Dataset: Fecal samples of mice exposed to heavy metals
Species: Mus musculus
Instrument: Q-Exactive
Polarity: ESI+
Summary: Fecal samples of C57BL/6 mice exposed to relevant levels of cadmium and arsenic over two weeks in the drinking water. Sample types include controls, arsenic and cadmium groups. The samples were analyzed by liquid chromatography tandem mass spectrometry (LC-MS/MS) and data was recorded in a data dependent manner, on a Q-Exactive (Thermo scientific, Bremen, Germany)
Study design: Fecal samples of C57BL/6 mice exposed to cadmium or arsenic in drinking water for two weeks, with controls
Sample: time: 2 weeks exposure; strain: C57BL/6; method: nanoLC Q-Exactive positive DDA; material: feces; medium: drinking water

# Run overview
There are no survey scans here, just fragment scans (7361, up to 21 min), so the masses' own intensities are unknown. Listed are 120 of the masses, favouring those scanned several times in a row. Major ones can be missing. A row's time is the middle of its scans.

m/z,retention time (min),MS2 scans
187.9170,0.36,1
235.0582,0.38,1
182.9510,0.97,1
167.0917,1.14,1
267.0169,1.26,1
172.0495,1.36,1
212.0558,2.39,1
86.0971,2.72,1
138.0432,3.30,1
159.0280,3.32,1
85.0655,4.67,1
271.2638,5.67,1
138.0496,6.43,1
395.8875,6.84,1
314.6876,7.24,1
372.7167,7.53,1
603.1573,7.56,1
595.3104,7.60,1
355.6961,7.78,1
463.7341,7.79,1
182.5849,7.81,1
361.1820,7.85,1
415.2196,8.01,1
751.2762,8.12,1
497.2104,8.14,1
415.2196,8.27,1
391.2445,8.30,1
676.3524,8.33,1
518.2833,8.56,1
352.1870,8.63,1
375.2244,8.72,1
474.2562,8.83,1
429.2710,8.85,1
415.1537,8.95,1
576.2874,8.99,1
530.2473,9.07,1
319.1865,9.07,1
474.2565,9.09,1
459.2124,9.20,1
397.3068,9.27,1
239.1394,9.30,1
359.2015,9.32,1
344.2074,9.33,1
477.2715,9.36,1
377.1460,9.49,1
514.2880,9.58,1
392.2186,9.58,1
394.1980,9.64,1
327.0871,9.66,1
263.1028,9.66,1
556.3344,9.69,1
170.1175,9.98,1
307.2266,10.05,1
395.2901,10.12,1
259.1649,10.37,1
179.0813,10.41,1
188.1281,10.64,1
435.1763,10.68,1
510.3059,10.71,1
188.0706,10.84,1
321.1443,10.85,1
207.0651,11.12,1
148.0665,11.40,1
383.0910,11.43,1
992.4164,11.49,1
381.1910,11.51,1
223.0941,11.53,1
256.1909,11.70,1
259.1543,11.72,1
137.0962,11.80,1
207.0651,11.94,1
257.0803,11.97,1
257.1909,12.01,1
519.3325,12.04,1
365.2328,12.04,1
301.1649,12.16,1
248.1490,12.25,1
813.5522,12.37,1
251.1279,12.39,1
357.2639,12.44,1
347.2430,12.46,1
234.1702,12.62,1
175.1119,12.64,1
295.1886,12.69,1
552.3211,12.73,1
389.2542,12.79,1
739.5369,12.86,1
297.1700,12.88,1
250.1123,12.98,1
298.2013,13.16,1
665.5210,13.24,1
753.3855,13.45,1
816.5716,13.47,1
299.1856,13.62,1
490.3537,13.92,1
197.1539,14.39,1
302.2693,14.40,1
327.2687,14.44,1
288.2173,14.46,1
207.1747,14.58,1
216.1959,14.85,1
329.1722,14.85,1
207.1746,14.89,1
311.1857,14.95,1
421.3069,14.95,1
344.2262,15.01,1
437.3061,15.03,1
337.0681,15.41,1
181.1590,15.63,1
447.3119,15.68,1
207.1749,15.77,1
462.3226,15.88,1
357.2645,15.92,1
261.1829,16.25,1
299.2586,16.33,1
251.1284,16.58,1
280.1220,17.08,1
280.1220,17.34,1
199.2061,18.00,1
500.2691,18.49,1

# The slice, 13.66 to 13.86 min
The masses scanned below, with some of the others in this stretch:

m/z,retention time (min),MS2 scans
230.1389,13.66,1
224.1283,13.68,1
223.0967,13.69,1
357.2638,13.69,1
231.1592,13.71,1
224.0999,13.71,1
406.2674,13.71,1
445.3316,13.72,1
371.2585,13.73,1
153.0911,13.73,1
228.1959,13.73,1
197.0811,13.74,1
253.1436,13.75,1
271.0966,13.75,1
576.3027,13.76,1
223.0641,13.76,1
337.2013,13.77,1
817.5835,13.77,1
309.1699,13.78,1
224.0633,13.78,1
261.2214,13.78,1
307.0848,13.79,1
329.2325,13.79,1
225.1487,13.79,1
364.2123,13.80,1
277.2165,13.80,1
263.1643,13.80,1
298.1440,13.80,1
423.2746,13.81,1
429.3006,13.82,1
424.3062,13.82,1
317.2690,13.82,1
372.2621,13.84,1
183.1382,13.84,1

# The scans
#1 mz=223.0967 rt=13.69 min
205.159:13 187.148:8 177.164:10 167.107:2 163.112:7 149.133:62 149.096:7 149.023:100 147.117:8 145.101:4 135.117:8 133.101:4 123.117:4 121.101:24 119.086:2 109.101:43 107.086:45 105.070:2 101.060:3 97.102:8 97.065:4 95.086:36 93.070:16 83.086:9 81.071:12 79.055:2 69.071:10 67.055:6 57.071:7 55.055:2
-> C12H15O4+; most likely C12H14O4 as [M+H]+. No structure assigned. Confidence 0.99.
Peak assignments:
  m/z 149.096 C10H13O+
  m/z 149.023 C8H5O3+
  m/z 145.101 C11H13+
  m/z 135.117 C10H15+
  m/z 133.101 C10H13+
  m/z 121.101 C9H13+
  m/z 109.101 C8H13+
  m/z 107.086 C8H11+
  m/z 97.065 C6H9O+
  m/z 95.086 C7H11+
  m/z 93.070 C7H9+
  m/z 83.086 C6H11+
  m/z 81.071 C6H9+
  m/z 69.071 C5H9+
  m/z 67.055 C5H7+
  m/z 57.071 C4H9+

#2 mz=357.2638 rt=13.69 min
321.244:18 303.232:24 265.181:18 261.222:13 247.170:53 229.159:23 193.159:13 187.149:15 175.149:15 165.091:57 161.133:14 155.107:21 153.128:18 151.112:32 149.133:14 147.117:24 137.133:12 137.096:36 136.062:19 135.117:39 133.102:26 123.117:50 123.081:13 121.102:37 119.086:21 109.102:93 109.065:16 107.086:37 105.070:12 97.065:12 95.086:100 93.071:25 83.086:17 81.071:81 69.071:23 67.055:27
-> C20H37O5+; most likely C20H36O5 as [M+H]+. No structure assigned. Confidence 0.75.
Peak assignments:
  m/z 321.244 C20H33O3+
  m/z 303.232 C20H31O2+
  m/z 261.222 C18H29O+
  m/z 193.159 C13H21O+
  m/z 187.149 C14H19+
  m/z 175.149 C13H19+
  m/z 165.091 C10H13O2+
  m/z 161.133 C12H17+
  m/z 155.107 C9H15O2+
  m/z 153.128 C10H17O+
  m/z 151.112 C10H15O+
  m/z 149.133 C11H17+
  m/z 147.117 C11H15+
  m/z 137.133 C10H17+
  m/z 137.096 C9H13O+
  m/z 135.117 C10H15+
  m/z 133.102 C10H13+
  m/z 123.117 C9H15+
  m/z 123.081 C8H11O+
  m/z 121.102 C9H13+
  m/z 119.086 C9H11+
  m/z 109.102 C8H13+
  m/z 109.065 C7H9O+
  m/z 107.086 C8H11+
  m/z 105.070 C8H9+
  m/z 97.065 C6H9O+
  m/z 95.086 C7H11+
  m/z 93.071 C7H9+
  m/z 83.086 C6H11+
  m/z 81.071 C6H9+
  m/z 69.071 C5H9+
  m/z 67.055 C5H7+

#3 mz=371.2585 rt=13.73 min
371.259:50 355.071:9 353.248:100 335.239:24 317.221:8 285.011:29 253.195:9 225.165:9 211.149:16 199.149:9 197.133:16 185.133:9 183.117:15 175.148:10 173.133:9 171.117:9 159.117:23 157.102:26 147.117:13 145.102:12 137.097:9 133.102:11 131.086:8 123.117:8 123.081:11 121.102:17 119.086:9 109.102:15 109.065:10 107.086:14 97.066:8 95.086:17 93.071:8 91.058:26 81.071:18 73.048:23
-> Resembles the [M+H-2H2O]+ spectrum of Muricholic acid (CC(CCC(=O)O)C1CCC2C3C(O)C(O)C4CC(O)CCC4(C)C3CCC12C, m/z 373.2737); the precursor differs by -H2. Ion formula C24H35O3+. Treat the relationship as a lead only.
Peak assignments:
  m/z 371.259 C24H35O3+ (precursor)
  m/z 353.248 C24H33O2+
  m/z 335.239 C24H31O+
  m/z 225.165 C17H21+
  m/z 211.149 C16H19+
  m/z 199.149 C15H19+
  m/z 197.133 C15H17+
  m/z 185.133 C14H17+
  m/z 183.117 C14H15+
  m/z 175.148 C13H19+
  m/z 173.133 C13H17+
  m/z 171.117 C13H15+
  m/z 159.117 C12H15+
  m/z 157.102 C12H13+
  m/z 147.117 C11H15+
  m/z 145.102 C11H13+
  m/z 133.102 C10H13+
  m/z 131.086 C10H11+
  m/z 123.081 C8H11O+
  m/z 121.102 C9H13+
  m/z 119.086 C9H11+
  m/z 109.102 C8H13+
  m/z 107.086 C8H11+
  m/z 95.086 C7H11+
  m/z 93.071 C7H9+
  m/z 81.071 C6H9+

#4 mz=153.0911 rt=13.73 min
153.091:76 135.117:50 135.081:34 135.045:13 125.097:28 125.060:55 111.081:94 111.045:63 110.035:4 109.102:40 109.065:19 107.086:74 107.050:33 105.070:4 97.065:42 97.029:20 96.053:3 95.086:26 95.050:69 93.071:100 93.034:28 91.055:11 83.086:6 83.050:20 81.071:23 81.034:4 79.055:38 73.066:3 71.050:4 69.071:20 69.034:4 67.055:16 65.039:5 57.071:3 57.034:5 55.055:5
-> Ion formula C9H13O2+; adduct and structure open. Confidence 1.00.
Peak assignments:
  m/z 153.091 C9H13O2+ (precursor)
  m/z 135.081 C9H11O+
  m/z 125.097 C8H13O+
  m/z 125.060 C7H9O2+
  m/z 111.081 C7H11O+
  m/z 111.045 C6H7O2+
  m/z 109.102 C8H13+
  m/z 109.065 C7H9O+
  m/z 107.086 C8H11+
  m/z 107.050 C7H7O+
  m/z 97.065 C6H9O+
  m/z 97.029 C5H5O2+
  m/z 95.086 C7H11+
  m/z 95.050 C6H7O+
  m/z 93.071 C7H9+
  m/z 93.034 C6H5O+
  m/z 91.055 C7H7+
  m/z 83.086 C6H11+
  m/z 83.050 C5H7O+
  m/z 81.071 C6H9+
  m/z 81.034 C5H5O+
  m/z 79.055 C6H7+
  m/z 69.071 C5H9+
  m/z 69.034 C4H5O+
  m/z 67.055 C5H7+
  m/z 65.039 C5H5+
  m/z 57.034 C3H5O+
  m/z 55.055 C4H7+

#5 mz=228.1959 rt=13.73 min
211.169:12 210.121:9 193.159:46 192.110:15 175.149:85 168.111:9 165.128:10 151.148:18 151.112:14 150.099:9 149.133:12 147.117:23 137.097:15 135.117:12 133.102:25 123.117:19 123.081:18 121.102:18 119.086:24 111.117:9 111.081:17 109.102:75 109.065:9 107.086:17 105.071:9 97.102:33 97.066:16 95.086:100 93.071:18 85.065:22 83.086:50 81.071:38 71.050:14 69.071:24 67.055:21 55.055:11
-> Ion formula C13H26NO2+; adduct and structure open. Confidence 1.00. Likely class: Fatty Acyls.
Peak assignments:
  m/z 211.169 C13H23O2+
  m/z 193.159 C13H21O+
  m/z 175.149 C13H19+
  m/z 165.128 C11H17O+
  m/z 151.148 C11H19+
  m/z 151.112 C10H15O+
  m/z 149.133 C11H17+
  m/z 147.117 C11H15+
  m/z 135.117 C10H15+
  m/z 133.102 C10H13+
  m/z 123.117 C9H15+
  m/z 123.081 C8H11O+
  m/z 121.102 C9H13+
  m/z 119.086 C9H11+
  m/z 111.117 C8H15+
  m/z 111.081 C7H11O+
  m/z 109.102 C8H13+
  m/z 109.065 C7H9O+
  m/z 107.086 C8H11+
  m/z 105.071 C8H9+
  m/z 97.102 C7H13+
  m/z 97.066 C6H9O+
  m/z 95.086 C7H11+
  m/z 93.071 C7H9+
  m/z 85.065 C5H9O+
  m/z 83.086 C6H11+
  m/z 81.071 C6H9+
  m/z 71.050 C4H7O+
  m/z 69.071 C5H9+
  m/z 67.055 C5H7+
  m/z 55.055 C4H7+

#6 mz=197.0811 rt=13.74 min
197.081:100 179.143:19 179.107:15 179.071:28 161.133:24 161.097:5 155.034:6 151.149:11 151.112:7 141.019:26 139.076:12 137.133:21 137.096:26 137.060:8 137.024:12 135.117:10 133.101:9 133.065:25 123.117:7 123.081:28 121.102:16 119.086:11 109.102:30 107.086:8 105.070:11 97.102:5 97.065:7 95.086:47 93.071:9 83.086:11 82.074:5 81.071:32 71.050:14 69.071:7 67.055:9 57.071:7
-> C10H13O4+; most likely C10H12O4 as [M+H]+. No structure assigned. Confidence 0.85.
Peak assignments:
  m/z 197.081 C10H13O4+ (precursor)
  m/z 179.071 C10H11O3+
  m/z 155.034 C7H7O4+
  m/z 141.019 C6H5O4+
  m/z 139.076 C8H11O2+
  m/z 137.060 C8H9O2+
  m/z 137.024 C7H5O3+
  m/z 133.065 C9H9O+
  m/z 123.081 C8H11O+
  m/z 119.086 C9H11+
  m/z 109.102 C8H13+
  m/z 107.086 C8H11+
  m/z 105.070 C8H9+
  m/z 97.102 C7H13+
  m/z 97.065 C6H9O+
  m/z 95.086 C7H11+
  m/z 93.071 C7H9+
  m/z 83.086 C6H11+
  m/z 81.071 C6H9+
  m/z 71.050 C4H7O+
  m/z 69.071 C5H9+
  m/z 67.055 C5H7+
  m/z 57.071 C4H9+
Chance of each structure for C10H12O4 [M+H]+:
  27% Cantharidin, CC12C(=O)OC(=O)C1(C)C1CCC2O1
  73% something else

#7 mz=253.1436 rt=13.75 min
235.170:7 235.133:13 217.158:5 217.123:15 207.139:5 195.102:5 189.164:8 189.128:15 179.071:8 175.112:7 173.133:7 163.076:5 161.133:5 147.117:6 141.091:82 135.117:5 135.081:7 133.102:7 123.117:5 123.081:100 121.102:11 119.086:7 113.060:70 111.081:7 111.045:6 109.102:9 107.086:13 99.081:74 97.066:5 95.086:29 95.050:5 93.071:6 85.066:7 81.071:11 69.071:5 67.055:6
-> Ion formula C14H21O4+; adduct and structure open. Confidence 0.99.
Peak assignments:
  m/z 235.133 C14H19O3+
  m/z 217.123 C14H17O2+
  m/z 207.139 C13H19O2+
  m/z 195.102 C11H15O3+
  m/z 189.128 C13H17O+
  m/z 179.071 C10H11O3+
  m/z 175.112 C12H15O+
  m/z 173.133 C13H17+
  m/z 163.076 C10H11O2+
  m/z 161.133 C12H17+
  m/z 147.117 C11H15+
  m/z 141.091 C8H13O2+
  m/z 135.117 C10H15+
  m/z 135.081 C9H11O+
  m/z 133.102 C10H13+
  m/z 123.117 C9H15+
  m/z 123.081 C8H11O+
  m/z 121.102 C9H13+
  m/z 119.086 C9H11+
  m/z 113.060 C6H9O2+
  m/z 111.081 C7H11O+
  m/z 111.045 C6H7O2+
  m/z 109.102 C8H13+
  m/z 107.086 C8H11+
  m/z 99.081 C6H11O+
  m/z 97.066 C6H9O+
  m/z 95.086 C7H11+
  m/z 95.050 C6H7O+
  m/z 93.071 C7H9+
  m/z 85.066 C5H9O+
  m/z 81.071 C6H9+
  m/z 69.071 C5H9+
  m/z 67.055 C5H7+

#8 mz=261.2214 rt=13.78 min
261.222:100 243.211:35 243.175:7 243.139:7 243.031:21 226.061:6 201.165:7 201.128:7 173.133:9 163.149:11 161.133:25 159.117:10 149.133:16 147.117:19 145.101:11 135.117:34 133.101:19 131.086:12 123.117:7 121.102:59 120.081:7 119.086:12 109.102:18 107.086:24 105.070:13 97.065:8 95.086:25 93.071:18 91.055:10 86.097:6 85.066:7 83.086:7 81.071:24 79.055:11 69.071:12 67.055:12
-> Formula only (level 4): ion C18H29O+; adduct uncertain.
Peak assignments:
  m/z 261.222 C18H29O+ (precursor)
  m/z 243.211 C18H27+
  m/z 201.165 C15H21+
  m/z 173.133 C13H17+
  m/z 163.149 C12H19+
  m/z 161.133 C12H17+
  m/z 159.117 C12H15+
  m/z 149.133 C11H17+
  m/z 147.117 C11H15+
  m/z 145.101 C11H13+
  m/z 135.117 C10H15+
  m/z 133.101 C10H13+
  m/z 131.086 C10H11+
  m/z 123.117 C9H15+
  m/z 121.102 C9H13+
  m/z 119.086 C9H11+
  m/z 109.102 C8H13+
  m/z 107.086 C8H11+
  m/z 105.070 C8H9+
  m/z 97.065 C6H9O+
  m/z 95.086 C7H11+
  m/z 93.071 C7H9+
  m/z 91.055 C7H7+
  m/z 85.066 C5H9O+
  m/z 83.086 C6H11+
  m/z 81.071 C6H9+
  m/z 79.055 C6H7+
  m/z 69.071 C5H9+
  m/z 67.055 C5H7+

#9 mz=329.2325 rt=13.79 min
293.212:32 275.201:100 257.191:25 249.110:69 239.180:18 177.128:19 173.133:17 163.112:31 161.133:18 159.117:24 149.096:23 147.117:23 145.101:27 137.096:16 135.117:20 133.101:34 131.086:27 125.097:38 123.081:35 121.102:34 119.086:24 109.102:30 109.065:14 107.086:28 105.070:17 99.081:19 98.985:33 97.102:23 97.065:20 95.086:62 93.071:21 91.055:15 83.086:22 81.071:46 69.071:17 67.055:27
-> Ion formula C18H33O5+; adduct and structure open. Confidence 1.00.
Peak assignments:
  m/z 293.212 C18H29O3+
  m/z 275.201 C18H27O2+
  m/z 257.191 C18H25O+
  m/z 239.180 C18H23+
  m/z 177.128 C12H17O+
  m/z 173.133 C13H17+
  m/z 163.112 C11H15O+
  m/z 161.133 C12H17+
  m/z 159.117 C12H15+
  m/z 149.096 C10H13O+
  m/z 147.117 C11H15+
  m/z 145.101 C11H13+
  m/z 137.096 C9H13O+
  m/z 135.117 C10H15+
  m/z 133.101 C10H13+
  m/z 131.086 C10H11+
  m/z 125.097 C8H13O+
  m/z 123.081 C8H11O+
  m/z 121.102 C9H13+
  m/z 119.086 C9H11+
  m/z 109.102 C8H13+
  m/z 109.065 C7H9O+
  m/z 107.086 C8H11+
  m/z 105.070 C8H9+
  m/z 99.081 C6H11O+
  m/z 97.102 C7H13+
  m/z 97.065 C6H9O+
  m/z 95.086 C7H11+
  m/z 93.071 C7H9+
  m/z 91.055 C7H7+
  m/z 83.086 C6H11+
  m/z 81.071 C6H9+
  m/z 69.071 C5H9+
  m/z 67.055 C5H7+

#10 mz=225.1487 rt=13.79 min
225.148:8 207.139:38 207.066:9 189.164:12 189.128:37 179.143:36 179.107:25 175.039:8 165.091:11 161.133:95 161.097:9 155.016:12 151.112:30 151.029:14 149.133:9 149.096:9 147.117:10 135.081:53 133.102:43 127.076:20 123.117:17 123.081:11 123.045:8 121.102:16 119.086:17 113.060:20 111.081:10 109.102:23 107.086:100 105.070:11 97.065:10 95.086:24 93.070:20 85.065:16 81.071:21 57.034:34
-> C13H21O3+; most likely C13H20O3 as [M+H]+. No structure assigned. Confidence 0.76.
Peak assignments:
  m/z 225.148 C13H21O3+ (precursor)
  m/z 207.139 C13H19O2+
  m/z 189.128 C13H17O+
  m/z 179.143 C12H19O+
  m/z 179.107 C11H15O2+
  m/z 165.091 C10H13O2+
  m/z 161.133 C12H17+
  m/z 161.097 C11H13O+
  m/z 151.112 C10H15O+
  m/z 149.133 C11H17+
  m/z 149.096 C10H13O+
  m/z 147.117 C11H15+
  m/z 135.081 C9H11O+
  m/z 133.102 C10H13+
  m/z 127.076 C7H11O2+
  m/z 123.117 C9H15+
  m/z 123.081 C8H11O+
  m/z 123.045 C7H7O2+
  m/z 121.102 C9H13+
  m/z 119.086 C9H11+
  m/z 113.060 C6H9O2+
  m/z 111.081 C7H11O+
  m/z 109.102 C8H13+
  m/z 107.086 C8H11+
  m/z 105.070 C8H9+
  m/z 97.065 C6H9O+
  m/z 95.086 C7H11+
  m/z 93.070 C7H9+
  m/z 85.065 C5H9O+
  m/z 81.071 C6H9+
  m/z 57.034 C3H5O+

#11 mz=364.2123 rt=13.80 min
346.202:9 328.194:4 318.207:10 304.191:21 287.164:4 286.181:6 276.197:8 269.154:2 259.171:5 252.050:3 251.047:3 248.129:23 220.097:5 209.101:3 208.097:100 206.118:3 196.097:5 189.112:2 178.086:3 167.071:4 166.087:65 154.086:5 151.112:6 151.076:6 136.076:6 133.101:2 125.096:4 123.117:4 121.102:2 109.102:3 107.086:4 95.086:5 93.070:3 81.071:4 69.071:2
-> C20H30NO5+; most likely C20H29NO5 as [M+H]+. No structure assigned. Confidence 0.90.
Peak assignments:
  m/z 346.202 C20H28NO4+
  m/z 318.207 C19H28NO3+
  m/z 304.191 C18H26NO3+
  m/z 287.164 C18H23O3+
  m/z 286.181 C18H24NO2+
  m/z 276.197 C17H26NO2+
  m/z 259.171 C17H23O2+
  m/z 248.129 C14H18NO3+
  m/z 220.097 C12H14NO3+
  m/z 208.097 C11H14NO3+
  m/z 196.097 C10H14NO3+
  m/z 166.087 C9H12NO2+
  m/z 154.086 C8H12NO2+
  m/z 151.112 C10H15O+
  m/z 151.076 C9H11O2+
  m/z 136.076 C8H10NO+
  m/z 123.117 C9H15+
  m/z 95.086 C7H11+

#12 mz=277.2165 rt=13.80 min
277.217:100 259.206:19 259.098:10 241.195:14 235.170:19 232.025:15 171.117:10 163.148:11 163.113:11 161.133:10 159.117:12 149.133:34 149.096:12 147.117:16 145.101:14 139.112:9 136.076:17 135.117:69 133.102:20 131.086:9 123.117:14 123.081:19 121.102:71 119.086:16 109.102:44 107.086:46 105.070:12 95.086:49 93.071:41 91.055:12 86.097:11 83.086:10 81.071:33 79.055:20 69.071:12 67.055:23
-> Precursor ion composition C18H29O2+; no structure assigned.
Peak assignments:
  m/z 277.217 C18H29O2+ (precursor)
  m/z 259.206 C18H27O+
  m/z 241.195 C18H25+
  m/z 235.170 C15H23O2+
  m/z 163.148 C12H19+
  m/z 163.113 C11H15O+
  m/z 161.133 C12H17+
  m/z 159.117 C12H15+
  m/z 149.133 C11H17+
  m/z 149.096 C10H13O+
  m/z 147.117 C11H15+
  m/z 145.101 C11H13+
  m/z 139.112 C9H15O+
  m/z 135.117 C10H15+
  m/z 133.102 C10H13+
  m/z 131.086 C10H11+
  m/z 123.117 C9H15+
  m/z 123.081 C8H11O+
  m/z 121.102 C9H13+
  m/z 119.086 C9H11+
  m/z 109.102 C8H13+
  m/z 107.086 C8H11+
  m/z 105.070 C8H9+
  m/z 95.086 C7H11+
  m/z 93.071 C7H9+
  m/z 91.055 C7H7+
  m/z 83.086 C6H11+
  m/z 81.071 C6H9+
  m/z 79.055 C6H7+
  m/z 69.071 C5H9+
  m/z 67.055 C5H7+

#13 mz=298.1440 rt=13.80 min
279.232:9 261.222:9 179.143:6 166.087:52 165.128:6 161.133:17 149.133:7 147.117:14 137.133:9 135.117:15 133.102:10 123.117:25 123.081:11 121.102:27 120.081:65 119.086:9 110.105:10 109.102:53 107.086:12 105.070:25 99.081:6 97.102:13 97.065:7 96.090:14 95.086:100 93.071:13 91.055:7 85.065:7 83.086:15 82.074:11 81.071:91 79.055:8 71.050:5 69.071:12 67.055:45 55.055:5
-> Lipid FA 9:4 amide of phenylalanine (C18H19NO3, [M+H]+), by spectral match. (N-acyl amide).
Peak assignments:
  m/z 166.087 C9H12NO2+
  m/z 161.133 C12H17+
  m/z 147.117 C11H15+
  m/z 135.117 C10H15+
  m/z 133.102 C10H13+
  m/z 123.117 C9H15+
  m/z 123.081 C8H11O+
  m/z 121.102 C9H13+
  m/z 120.081 C8H10N+
  m/z 119.086 C9H11+
  m/z 109.102 C8H13+
  m/z 107.086 C8H11+
  m/z 105.070 C8H9+
  m/z 99.081 C6H11O+
  m/z 97.102 C7H13+
  m/z 97.065 C6H9O+
  m/z 95.086 C7H11+
  m/z 93.071 C7H9+
  m/z 91.055 C7H7+
  m/z 85.065 C5H9O+
  m/z 83.086 C6H11+
  m/z 81.071 C6H9+
  m/z 79.055 C6H7+
  m/z 71.050 C4H7O+
  m/z 69.071 C5H9+
  m/z 67.055 C5H7+
  m/z 55.055 C4H7+

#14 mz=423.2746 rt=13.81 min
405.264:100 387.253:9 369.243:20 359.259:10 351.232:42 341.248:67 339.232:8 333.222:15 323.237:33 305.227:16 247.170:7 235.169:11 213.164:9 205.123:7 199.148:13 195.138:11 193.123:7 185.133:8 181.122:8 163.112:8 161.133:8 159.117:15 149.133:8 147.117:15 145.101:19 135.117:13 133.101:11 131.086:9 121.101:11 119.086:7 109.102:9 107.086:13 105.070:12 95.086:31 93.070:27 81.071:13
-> Level 3: related to the [M+H]+ ion of 12-Ketolithocholic acid, CC(CCC(=O)O)C1CCC2C3CCC4CC(O)CCC4(C)C3CC(=O)C12C, with +O2 (+31.9898 Da). So [M+H]+ of C24H38O6. Treat the relationship as a lead only.
Peak assignments:
  m/z 405.264 C24H37O5+
  m/z 387.253 C24H35O4+
  m/z 369.243 C24H33O3+
  m/z 359.259 C23H35O3+
  m/z 351.232 C24H31O2+
  m/z 341.248 C23H33O2+
  m/z 247.170 C16H23O2+
  m/z 213.164 C16H21+
  m/z 205.123 C13H17O2+
  m/z 199.148 C15H19+
  m/z 195.138 C12H19O2+
  m/z 193.123 C12H17O2+
  m/z 185.133 C14H17+
  m/z 181.122 C11H17O2+
  m/z 161.133 C12H17+
  m/z 159.117 C12H15+
  m/z 149.133 C11H17+
  m/z 147.117 C11H15+
  m/z 145.101 C11H13+
  m/z 135.117 C10H15+
  m/z 133.101 C10H13+
  m/z 131.086 C10H11+
  m/z 121.101 C9H13+
  m/z 119.086 C9H11+
  m/z 109.102 C8H13+
  m/z 107.086 C8H11+
  m/z 105.070 C8H9+
  m/z 95.086 C7H11+
  m/z 93.070 C7H9+
  m/z 81.071 C6H9+

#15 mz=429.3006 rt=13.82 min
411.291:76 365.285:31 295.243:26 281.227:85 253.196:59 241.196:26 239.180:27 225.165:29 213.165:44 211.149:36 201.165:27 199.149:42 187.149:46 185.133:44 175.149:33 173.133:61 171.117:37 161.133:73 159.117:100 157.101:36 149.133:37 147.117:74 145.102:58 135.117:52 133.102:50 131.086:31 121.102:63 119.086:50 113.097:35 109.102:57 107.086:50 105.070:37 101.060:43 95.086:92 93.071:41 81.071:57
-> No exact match. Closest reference: Muricholic acid, CC(CCC(=O)O)C1CCC2C3C(O)C(O)C4CC(O)CCC4(C)C3CCC12C ([M+H-2H2O]+ 373.2737), shifted by +56.0262 (+C3H4O). Ion formula C27H41O4+. Treat the relationship as a lead only.
Peak assignments:
  m/z 411.291 C27H39O3+
  m/z 241.196 C18H25+
  m/z 213.165 C16H21+
  m/z 199.149 C15H19+
  m/z 187.149 C14H19+
  m/z 185.133 C14H17+
  m/z 175.149 C13H19+
  m/z 173.133 C13H17+
  m/z 161.133 C12H17+
  m/z 159.117 C12H15+
  m/z 157.101 C12H13+
  m/z 149.133 C11H17+
  m/z 147.117 C11H15+
  m/z 145.102 C11H13+
  m/z 135.117 C10H15+
  m/z 133.102 C10H13+
  m/z 131.086 C10H11+
  m/z 121.102 C9H13+
  m/z 119.086 C9H11+
  m/z 109.102 C8H13+
  m/z 107.086 C8H11+
  m/z 105.070 C8H9+
  m/z 101.060 C5H9O2+
  m/z 95.086 C7H11+
  m/z 93.071 C7H9+
  m/z 81.071 C6H9+

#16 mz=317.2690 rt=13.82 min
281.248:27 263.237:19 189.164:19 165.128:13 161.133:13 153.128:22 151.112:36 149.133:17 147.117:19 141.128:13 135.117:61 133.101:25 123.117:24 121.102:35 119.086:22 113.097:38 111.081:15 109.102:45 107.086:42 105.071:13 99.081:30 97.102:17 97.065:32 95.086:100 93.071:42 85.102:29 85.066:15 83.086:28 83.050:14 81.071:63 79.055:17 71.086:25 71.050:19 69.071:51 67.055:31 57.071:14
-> C18H37O4+; most likely C18H36O4 as [M+H]+. No structure assigned. Confidence 0.98. Likely class: Fatty Acyls.
Peak assignments:
  m/z 281.248 C18H33O2+
  m/z 263.237 C18H31O+
  m/z 165.128 C11H17O+
  m/z 161.133 C12H17+
  m/z 153.128 C10H17O+
  m/z 151.112 C10H15O+
  m/z 149.133 C11H17+
  m/z 147.117 C11H15+
  m/z 141.128 C9H17O+
  m/z 135.117 C10H15+
  m/z 133.101 C10H13+
  m/z 123.117 C9H15+
  m/z 121.102 C9H13+
  m/z 119.086 C9H11+
  m/z 113.097 C7H13O+
  m/z 111.081 C7H11O+
  m/z 109.102 C8H13+
  m/z 107.086 C8H11+
  m/z 105.071 C8H9+
  m/z 99.081 C6H11O+
  m/z 97.102 C7H13+
  m/z 97.065 C6H9O+
  m/z 95.086 C7H11+
  m/z 93.071 C7H9+
  m/z 85.102 C6H13+
  m/z 85.066 C5H9O+
  m/z 83.086 C6H11+
  m/z 83.050 C5H7O+
  m/z 81.071 C6H9+
  m/z 79.055 C6H7+
  m/z 71.086 C5H11+
  m/z 71.050 C4H7O+
  m/z 69.071 C5H9+
  m/z 67.055 C5H7+
  m/z 57.071 C4H9+
Chance of each structure for C18H36O4 [M+H]+:
  6% 9,10-Dihydroxystearic acid, CCCCCCCCC(O)C(O)CCCCCCCC(=O)O
  6% 11,12-dihydroxyoctadecanoic acid, CCCCCCC(O)C(O)CCCCCCCCCC(=O)O
  88% something else

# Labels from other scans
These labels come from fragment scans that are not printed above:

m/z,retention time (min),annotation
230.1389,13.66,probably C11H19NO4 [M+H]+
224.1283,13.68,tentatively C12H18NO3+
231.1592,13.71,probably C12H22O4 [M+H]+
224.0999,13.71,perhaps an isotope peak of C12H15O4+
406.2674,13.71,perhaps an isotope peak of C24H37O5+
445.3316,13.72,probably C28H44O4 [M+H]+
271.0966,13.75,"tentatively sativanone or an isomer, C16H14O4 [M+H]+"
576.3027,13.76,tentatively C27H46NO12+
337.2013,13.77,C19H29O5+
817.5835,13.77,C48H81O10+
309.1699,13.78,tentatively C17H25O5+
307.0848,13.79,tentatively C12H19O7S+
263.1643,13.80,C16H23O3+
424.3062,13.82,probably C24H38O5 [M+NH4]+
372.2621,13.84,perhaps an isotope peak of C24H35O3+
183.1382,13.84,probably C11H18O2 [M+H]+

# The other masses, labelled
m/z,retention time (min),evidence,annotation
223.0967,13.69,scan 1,probably C12H14O4 [M+H]+
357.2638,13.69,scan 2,probably C20H36O5 [M+H]+
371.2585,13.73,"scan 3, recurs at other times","C24H35O3+ (perhaps background, or a peak's tail)"
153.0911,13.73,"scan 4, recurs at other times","C9H13O2+ (perhaps background, or a peak's tail)"
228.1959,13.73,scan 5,C13H26NO2+
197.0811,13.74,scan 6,probably C10H12O4 [M+H]+
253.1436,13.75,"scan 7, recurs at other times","C14H21O4+ (perhaps background, or a peak's tail)"
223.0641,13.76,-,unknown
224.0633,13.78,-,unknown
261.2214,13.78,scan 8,C18H29O+
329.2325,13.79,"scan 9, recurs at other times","C18H33O5+ (perhaps background, or a peak's tail)"
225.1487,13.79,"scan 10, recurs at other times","probably C13H20O3 [M+H]+ (perhaps background, or a peak's tail)"
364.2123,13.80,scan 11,probably C20H29NO5 [M+H]+
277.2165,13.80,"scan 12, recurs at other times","C18H29O2+ (perhaps background, or a peak's tail)"
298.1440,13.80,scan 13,"putatively FA 9:4 amide of phenylalanine, C18H19NO3 [M+H]+"
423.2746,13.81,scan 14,probably C24H38O6 [M+H]+
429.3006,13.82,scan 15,C27H41O4+
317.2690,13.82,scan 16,probably C18H36O4 [M+H]+